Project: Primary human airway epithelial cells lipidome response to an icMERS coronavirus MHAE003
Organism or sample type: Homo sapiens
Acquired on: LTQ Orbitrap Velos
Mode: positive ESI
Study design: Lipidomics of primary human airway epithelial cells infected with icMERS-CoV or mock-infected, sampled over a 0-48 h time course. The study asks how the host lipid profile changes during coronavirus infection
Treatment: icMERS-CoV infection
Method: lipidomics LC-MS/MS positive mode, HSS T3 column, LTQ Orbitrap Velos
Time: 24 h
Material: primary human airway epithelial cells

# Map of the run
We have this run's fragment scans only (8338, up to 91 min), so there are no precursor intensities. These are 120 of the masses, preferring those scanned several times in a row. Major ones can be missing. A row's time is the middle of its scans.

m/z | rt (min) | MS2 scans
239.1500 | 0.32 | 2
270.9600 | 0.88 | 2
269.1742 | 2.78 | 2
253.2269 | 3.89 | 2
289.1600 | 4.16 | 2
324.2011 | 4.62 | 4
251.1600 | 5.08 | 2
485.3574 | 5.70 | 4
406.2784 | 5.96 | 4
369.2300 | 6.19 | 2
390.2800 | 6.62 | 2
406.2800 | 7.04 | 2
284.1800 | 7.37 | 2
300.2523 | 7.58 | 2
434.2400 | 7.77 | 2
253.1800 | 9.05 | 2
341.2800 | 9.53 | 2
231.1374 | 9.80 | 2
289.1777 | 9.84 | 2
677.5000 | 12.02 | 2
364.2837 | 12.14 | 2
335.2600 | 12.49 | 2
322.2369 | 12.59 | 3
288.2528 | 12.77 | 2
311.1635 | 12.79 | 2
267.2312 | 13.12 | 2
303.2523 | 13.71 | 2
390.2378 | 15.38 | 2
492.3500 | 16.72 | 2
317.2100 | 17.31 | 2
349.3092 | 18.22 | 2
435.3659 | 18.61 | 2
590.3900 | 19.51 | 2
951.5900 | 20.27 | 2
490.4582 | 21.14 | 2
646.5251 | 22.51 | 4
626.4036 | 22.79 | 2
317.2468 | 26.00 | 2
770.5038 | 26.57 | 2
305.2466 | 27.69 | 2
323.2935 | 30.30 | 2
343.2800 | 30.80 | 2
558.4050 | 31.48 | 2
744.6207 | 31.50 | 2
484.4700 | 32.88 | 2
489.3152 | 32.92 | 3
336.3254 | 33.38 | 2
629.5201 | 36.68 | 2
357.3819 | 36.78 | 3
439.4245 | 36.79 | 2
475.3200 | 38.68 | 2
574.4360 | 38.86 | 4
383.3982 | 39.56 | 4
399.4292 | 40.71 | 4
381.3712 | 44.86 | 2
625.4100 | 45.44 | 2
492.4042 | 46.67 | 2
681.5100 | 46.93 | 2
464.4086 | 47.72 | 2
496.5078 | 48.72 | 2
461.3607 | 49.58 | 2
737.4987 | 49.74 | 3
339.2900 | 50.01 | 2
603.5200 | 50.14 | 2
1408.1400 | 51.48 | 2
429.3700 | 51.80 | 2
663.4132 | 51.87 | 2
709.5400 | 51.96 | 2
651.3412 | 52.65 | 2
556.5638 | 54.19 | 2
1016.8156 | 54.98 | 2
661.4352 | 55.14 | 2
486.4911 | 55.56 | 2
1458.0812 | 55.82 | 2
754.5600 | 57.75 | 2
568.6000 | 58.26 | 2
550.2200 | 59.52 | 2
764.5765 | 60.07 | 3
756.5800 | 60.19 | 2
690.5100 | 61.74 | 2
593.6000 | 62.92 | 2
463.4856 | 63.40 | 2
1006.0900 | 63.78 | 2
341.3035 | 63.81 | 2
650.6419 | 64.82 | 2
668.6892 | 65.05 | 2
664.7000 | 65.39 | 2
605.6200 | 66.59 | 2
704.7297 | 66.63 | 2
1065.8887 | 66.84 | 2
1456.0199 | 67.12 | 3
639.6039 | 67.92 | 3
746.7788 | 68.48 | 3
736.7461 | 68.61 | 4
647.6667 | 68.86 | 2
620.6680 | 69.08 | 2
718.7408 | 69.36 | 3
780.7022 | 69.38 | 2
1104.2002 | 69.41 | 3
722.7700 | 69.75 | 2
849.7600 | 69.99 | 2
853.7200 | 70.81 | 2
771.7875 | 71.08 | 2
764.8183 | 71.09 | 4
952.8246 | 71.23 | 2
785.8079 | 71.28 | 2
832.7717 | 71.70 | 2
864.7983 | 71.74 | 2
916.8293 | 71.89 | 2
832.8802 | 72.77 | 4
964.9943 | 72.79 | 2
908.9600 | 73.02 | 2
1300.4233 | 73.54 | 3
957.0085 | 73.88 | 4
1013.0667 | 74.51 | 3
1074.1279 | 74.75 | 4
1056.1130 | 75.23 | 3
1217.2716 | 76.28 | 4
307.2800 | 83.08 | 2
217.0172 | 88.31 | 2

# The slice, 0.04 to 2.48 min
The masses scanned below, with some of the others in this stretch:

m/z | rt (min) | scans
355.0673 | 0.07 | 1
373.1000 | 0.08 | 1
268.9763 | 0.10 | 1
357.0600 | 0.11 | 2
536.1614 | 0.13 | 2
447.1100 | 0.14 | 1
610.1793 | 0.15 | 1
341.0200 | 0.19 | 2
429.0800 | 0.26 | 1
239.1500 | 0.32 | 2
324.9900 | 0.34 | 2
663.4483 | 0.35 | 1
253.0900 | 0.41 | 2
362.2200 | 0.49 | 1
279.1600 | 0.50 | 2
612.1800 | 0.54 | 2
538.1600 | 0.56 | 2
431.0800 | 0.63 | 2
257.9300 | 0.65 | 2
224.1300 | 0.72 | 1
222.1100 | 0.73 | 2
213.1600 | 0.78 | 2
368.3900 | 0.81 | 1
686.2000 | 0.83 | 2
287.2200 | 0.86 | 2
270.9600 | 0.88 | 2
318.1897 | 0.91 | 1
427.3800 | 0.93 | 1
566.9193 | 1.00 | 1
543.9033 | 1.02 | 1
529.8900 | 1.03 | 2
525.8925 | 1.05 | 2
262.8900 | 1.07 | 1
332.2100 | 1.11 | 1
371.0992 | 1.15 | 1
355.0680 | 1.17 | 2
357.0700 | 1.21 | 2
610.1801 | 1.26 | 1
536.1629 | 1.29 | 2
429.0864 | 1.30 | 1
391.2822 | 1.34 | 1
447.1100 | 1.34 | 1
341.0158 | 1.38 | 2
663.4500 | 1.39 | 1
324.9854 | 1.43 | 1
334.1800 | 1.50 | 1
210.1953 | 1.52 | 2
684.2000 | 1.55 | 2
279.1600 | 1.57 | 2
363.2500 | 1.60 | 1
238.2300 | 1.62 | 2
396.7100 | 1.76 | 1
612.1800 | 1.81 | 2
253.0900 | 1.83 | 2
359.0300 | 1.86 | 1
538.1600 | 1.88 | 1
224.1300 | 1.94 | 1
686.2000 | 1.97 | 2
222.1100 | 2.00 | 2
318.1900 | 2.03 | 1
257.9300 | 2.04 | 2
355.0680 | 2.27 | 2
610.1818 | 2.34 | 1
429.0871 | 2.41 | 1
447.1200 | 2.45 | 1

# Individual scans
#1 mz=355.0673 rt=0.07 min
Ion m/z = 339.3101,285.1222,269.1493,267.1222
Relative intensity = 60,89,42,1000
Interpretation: Reads as siloxane background ion. This scan alone may not settle the call. Confidence 0.89.

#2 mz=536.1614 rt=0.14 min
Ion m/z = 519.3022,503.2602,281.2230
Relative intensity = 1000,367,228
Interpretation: Best ion formula, uncertain: C26H26F4N3O3S+. This scan alone may not settle the call. Much of the strong signal is not assigned to this ion.

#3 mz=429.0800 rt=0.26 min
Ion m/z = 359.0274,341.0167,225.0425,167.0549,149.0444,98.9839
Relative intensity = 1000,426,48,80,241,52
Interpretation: Probably not a sample metabolite as such: magnesium adduct ion, MgC18H19N3O6S+. Confidence 0.51.

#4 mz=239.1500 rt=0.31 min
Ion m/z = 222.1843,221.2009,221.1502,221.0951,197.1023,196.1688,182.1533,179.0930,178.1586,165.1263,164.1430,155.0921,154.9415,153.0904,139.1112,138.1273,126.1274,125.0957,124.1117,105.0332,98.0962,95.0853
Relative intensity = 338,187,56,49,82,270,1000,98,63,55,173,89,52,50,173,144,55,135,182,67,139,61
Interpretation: Best ion formula, uncertain: C10H23O6+. This spectrum alone may not be enough to confirm it.

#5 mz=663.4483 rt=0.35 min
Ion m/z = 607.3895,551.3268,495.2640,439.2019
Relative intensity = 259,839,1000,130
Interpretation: Losses from the precursor: C4H8 to 607.3895. [M+H]+ of C42H63O4P, probably Tris(2,4-di-tert-butylphenyl)phosphate, CC(C)(C)c1ccc(OP(=O)(Oc2ccc(C(C)(C)C)cc2C(C)(C)C)Oc2ccc(C(C)(C)C)cc2C(C)(C)C)c(C(C)(C)C)c1. Confidence 0.80. Likely class: Organic phosphoric acids and derivatives.
Candidates for C42H63O4P [M+H]+, with the chance of each:
0.80 Tris(2,4-di-tert-butylphenyl)phosphate, CC(C)(C)c1ccc(OP(=O)(Oc2ccc(C(C)(C)C)cc2C(C)(C)C)Oc2ccc(C(C)(C)C)cc2C(C)(C)C)c(C(C)(C)C)c1
0.04 tris(3,5-ditert-butylphenyl) phosphate, CC(C)(C)c1cc(OP(=O)(Oc2cc(C(C)(C)C)cc(C(C)(C)C)c2)Oc2cc(C(C)(C)C)cc(C(C)(C)C)c2)cc(C(C)(C)C)c1
0.16 something else

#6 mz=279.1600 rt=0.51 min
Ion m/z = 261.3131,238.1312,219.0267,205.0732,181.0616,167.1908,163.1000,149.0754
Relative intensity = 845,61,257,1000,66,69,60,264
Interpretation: Best ion formula, uncertain: C16H23O4+. This scan alone may not settle the call. Much of the strong signal is not assigned to this ion.

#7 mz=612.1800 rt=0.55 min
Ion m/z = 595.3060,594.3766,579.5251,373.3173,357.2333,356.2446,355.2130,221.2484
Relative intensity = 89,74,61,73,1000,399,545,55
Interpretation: Reads as siloxane background ion. This scan alone may not settle the call. Confidence 0.91.

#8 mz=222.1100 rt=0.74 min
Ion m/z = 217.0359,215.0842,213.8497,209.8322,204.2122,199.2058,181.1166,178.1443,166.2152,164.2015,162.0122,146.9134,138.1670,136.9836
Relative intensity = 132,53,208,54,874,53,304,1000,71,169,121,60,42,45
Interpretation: Best ion formula, uncertain: C12H16NO3+. This scan alone may not settle the call. Much of the strong signal is not assigned to this ion.

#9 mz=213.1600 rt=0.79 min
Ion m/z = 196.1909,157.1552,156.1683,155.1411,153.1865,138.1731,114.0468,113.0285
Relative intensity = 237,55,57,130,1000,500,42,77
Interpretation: Ion formula C11H21N2O2+; adduct and structure open. This scan alone may not settle the call. Much of the strong signal is not assigned to this ion.

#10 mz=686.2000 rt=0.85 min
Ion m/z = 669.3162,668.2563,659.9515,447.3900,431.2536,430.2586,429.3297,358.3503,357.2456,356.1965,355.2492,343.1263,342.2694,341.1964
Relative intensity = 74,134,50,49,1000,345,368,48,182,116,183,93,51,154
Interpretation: Reads as siloxane background ion. This scan alone may not settle the call. Confidence 0.93.

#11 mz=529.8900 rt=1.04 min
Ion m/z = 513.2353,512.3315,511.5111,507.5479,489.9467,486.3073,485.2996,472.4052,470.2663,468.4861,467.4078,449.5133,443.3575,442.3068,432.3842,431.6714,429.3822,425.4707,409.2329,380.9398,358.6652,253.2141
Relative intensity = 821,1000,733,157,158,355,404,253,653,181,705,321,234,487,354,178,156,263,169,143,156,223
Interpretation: Reads as inorganic or metal-containing ion. This scan alone may not settle the call. Confidence 0.78.

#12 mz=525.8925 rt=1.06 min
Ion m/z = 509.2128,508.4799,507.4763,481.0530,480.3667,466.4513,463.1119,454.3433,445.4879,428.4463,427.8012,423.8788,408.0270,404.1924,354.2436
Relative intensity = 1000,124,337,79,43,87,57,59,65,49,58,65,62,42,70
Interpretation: Reads as inorganic or metal-containing ion. This scan alone may not settle the call. Confidence 0.78.

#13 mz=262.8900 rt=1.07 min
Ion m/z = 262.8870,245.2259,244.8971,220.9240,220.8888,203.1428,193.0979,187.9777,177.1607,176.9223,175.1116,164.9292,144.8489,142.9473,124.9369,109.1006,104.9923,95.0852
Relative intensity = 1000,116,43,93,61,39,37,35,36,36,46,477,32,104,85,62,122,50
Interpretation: Reads as inorganic or metal-containing ion. Confidence 0.80.

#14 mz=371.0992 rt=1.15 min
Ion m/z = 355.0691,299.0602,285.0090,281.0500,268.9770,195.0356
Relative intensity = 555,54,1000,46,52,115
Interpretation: Reads as siloxane background ion. This scan alone may not settle the call. Confidence 0.93.

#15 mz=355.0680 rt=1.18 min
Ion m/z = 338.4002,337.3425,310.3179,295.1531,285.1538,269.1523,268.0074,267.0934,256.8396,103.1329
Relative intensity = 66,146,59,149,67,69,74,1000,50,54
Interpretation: Reads as siloxane background ion. This scan alone may not settle the call. Confidence 0.93.

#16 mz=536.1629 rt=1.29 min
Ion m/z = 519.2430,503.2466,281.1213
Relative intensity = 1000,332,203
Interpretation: Reads as siloxane background ion. This scan alone may not settle the call. Confidence 0.93.

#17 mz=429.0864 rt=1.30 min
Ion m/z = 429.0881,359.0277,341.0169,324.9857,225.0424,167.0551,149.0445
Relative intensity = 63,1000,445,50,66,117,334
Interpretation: Reads as siloxane background ion. Confidence 0.95.

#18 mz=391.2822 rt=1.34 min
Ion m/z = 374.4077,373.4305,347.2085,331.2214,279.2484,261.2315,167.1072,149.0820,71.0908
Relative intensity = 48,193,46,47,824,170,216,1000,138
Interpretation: Best ion formula, uncertain: C24H39O4+. This scan alone may not settle the call. Much of the strong signal is not assigned to this ion.

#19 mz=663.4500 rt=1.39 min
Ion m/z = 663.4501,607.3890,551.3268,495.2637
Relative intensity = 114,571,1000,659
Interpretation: Losses from the precursor: C4H8 to 607.3890. [M+H]+ of C42H63O4P, probably Tris(2,4-di-tert-butylphenyl)phosphate, CC(C)(C)c1ccc(OP(=O)(Oc2ccc(C(C)(C)C)cc2C(C)(C)C)Oc2ccc(C(C)(C)C)cc2C(C)(C)C)c(C(C)(C)C)c1. Confidence 0.80. Likely class: Organic phosphoric acids and derivatives.
Candidates for C42H63O4P [M+H]+, with the chance of each:
0.80 Tris(2,4-di-tert-butylphenyl)phosphate, CC(C)(C)c1ccc(OP(=O)(Oc2ccc(C(C)(C)C)cc2C(C)(C)C)Oc2ccc(C(C)(C)C)cc2C(C)(C)C)c(C(C)(C)C)c1
0.04 tris(3,5-ditert-butylphenyl) phosphate, CC(C)(C)c1cc(OP(=O)(Oc2cc(C(C)(C)C)cc(C(C)(C)C)c2)Oc2cc(C(C)(C)C)cc(C(C)(C)C)c2)cc(C(C)(C)C)c1
0.16 something else

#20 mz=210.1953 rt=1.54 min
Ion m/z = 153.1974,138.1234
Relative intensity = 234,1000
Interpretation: Ion formula C12H24N3+; adduct and structure open. This scan alone may not settle the call. Much of the strong signal is not assigned to this ion.

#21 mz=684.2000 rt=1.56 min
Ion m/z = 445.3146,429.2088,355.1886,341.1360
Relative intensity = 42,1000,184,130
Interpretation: Reads as siloxane background ion. This scan alone may not settle the call. Confidence 0.93.

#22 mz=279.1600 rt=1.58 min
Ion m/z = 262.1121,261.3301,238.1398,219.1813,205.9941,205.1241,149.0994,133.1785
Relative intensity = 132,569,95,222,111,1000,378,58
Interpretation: Best ion formula, uncertain: C16H23O4+. This scan alone may not settle the call. Much of the strong signal is not assigned to this ion.

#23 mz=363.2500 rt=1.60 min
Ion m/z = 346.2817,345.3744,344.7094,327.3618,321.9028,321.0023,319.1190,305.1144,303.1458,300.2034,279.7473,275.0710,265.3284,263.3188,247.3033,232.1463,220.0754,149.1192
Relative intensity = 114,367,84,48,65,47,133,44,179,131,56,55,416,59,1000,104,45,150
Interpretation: Best ion formula, uncertain: C22H35O4+. This scan alone may not settle the call. Much of the strong signal is not assigned to this ion.

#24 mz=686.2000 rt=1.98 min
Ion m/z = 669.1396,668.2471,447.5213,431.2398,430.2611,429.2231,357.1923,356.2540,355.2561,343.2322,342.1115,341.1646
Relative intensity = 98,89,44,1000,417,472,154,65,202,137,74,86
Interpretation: Reads as siloxane background ion. This scan alone may not settle the call. Confidence 0.93.

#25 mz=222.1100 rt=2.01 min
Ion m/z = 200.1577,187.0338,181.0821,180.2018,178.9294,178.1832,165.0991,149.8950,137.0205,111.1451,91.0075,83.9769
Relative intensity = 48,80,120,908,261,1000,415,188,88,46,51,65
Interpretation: Best ion formula, uncertain: C12H16NO3+. This scan alone may not settle the call. Much of the strong signal is not assigned to this ion.

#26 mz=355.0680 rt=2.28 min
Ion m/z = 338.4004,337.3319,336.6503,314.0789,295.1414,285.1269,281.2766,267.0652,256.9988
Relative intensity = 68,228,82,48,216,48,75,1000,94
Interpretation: Reads as siloxane background ion. This scan alone may not settle the call. Confidence 0.93.

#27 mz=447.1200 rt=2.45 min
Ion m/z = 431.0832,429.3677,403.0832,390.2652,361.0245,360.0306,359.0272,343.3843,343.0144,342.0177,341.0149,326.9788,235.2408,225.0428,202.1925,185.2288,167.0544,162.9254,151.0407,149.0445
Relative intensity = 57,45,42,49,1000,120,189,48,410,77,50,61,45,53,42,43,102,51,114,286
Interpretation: Ranked ion formulas (unconfirmed): C21H23N2O7S+, score 0.18. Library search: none.

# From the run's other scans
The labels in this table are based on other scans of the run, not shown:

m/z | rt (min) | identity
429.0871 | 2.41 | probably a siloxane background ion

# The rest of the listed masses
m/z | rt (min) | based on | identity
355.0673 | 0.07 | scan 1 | probably a siloxane background ion
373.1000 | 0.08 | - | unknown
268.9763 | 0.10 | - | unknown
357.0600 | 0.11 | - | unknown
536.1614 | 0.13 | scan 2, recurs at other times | tentatively C26H26F4N3O3S+ (the spectrum may be mixed) (perhaps background, or a peak's tail)
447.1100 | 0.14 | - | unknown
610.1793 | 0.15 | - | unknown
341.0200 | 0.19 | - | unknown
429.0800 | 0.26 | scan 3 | probably a magnesium adduct ion
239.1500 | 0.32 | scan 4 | tentatively C10H23O6+
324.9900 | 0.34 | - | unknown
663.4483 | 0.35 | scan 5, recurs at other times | likely Tris(2,4-di-tert-butylphenyl)phosphate, C42H63O4P [M+H]+, usually a lab contaminant (perhaps background, or a peak's tail)
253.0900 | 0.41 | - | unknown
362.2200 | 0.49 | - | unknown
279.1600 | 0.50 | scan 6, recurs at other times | tentatively C16H23O4+ (the spectrum may be mixed) (perhaps background, or a peak's tail)
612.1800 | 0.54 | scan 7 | probably a siloxane background ion
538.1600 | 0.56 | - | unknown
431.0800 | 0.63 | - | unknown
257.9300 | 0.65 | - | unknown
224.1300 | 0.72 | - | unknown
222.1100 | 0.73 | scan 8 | tentatively C12H16NO3+ (the spectrum may be mixed)
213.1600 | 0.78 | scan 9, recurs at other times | probably C11H21N2O2+ (the spectrum may be mixed) (perhaps background, or a peak's tail)
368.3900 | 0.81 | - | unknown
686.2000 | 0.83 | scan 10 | probably a siloxane background ion
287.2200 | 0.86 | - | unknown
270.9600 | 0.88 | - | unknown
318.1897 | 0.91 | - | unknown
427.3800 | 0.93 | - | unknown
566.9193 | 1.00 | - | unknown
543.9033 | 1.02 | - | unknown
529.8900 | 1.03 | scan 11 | probably an inorganic or metal-containing ion
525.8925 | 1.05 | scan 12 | probably an inorganic or metal-containing ion
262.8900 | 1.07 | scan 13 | probably an inorganic or metal-containing ion
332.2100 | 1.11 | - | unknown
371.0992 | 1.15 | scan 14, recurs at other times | probably a siloxane background ion (perhaps background, or a peak's tail)
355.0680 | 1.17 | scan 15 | probably a siloxane background ion
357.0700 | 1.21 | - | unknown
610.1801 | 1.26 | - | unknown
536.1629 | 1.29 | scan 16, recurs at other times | probably a siloxane background ion (perhaps background, or a peak's tail)
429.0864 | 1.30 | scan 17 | probably a siloxane background ion
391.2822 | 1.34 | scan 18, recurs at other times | tentatively C24H39O4+ (the spectrum may be mixed) (perhaps background, or a peak's tail)
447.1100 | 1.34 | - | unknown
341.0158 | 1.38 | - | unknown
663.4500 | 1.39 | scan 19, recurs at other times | likely Tris(2,4-di-tert-butylphenyl)phosphate, C42H63O4P [M+H]+, usually a lab contaminant (perhaps background, or a peak's tail)
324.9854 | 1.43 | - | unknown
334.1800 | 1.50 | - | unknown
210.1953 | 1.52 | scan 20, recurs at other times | probably C12H24N3+ (the spectrum may be mixed) (perhaps background, or a peak's tail)
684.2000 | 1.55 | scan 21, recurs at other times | probably a siloxane background ion (perhaps background, or a peak's tail)
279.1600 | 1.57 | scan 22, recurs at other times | tentatively C16H23O4+ (the spectrum may be mixed) (perhaps background, or a peak's tail)
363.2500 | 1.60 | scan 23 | tentatively C22H35O4+ (the spectrum may be mixed)
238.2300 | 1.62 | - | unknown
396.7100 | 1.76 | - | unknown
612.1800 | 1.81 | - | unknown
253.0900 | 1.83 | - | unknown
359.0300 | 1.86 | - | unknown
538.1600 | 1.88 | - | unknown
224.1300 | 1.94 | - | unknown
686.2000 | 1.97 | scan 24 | probably a siloxane background ion
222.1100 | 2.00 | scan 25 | tentatively C12H16NO3+ (the spectrum may be mixed)
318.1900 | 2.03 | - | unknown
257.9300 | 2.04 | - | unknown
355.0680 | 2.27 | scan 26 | probably a siloxane background ion
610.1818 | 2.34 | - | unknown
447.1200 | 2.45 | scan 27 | unknown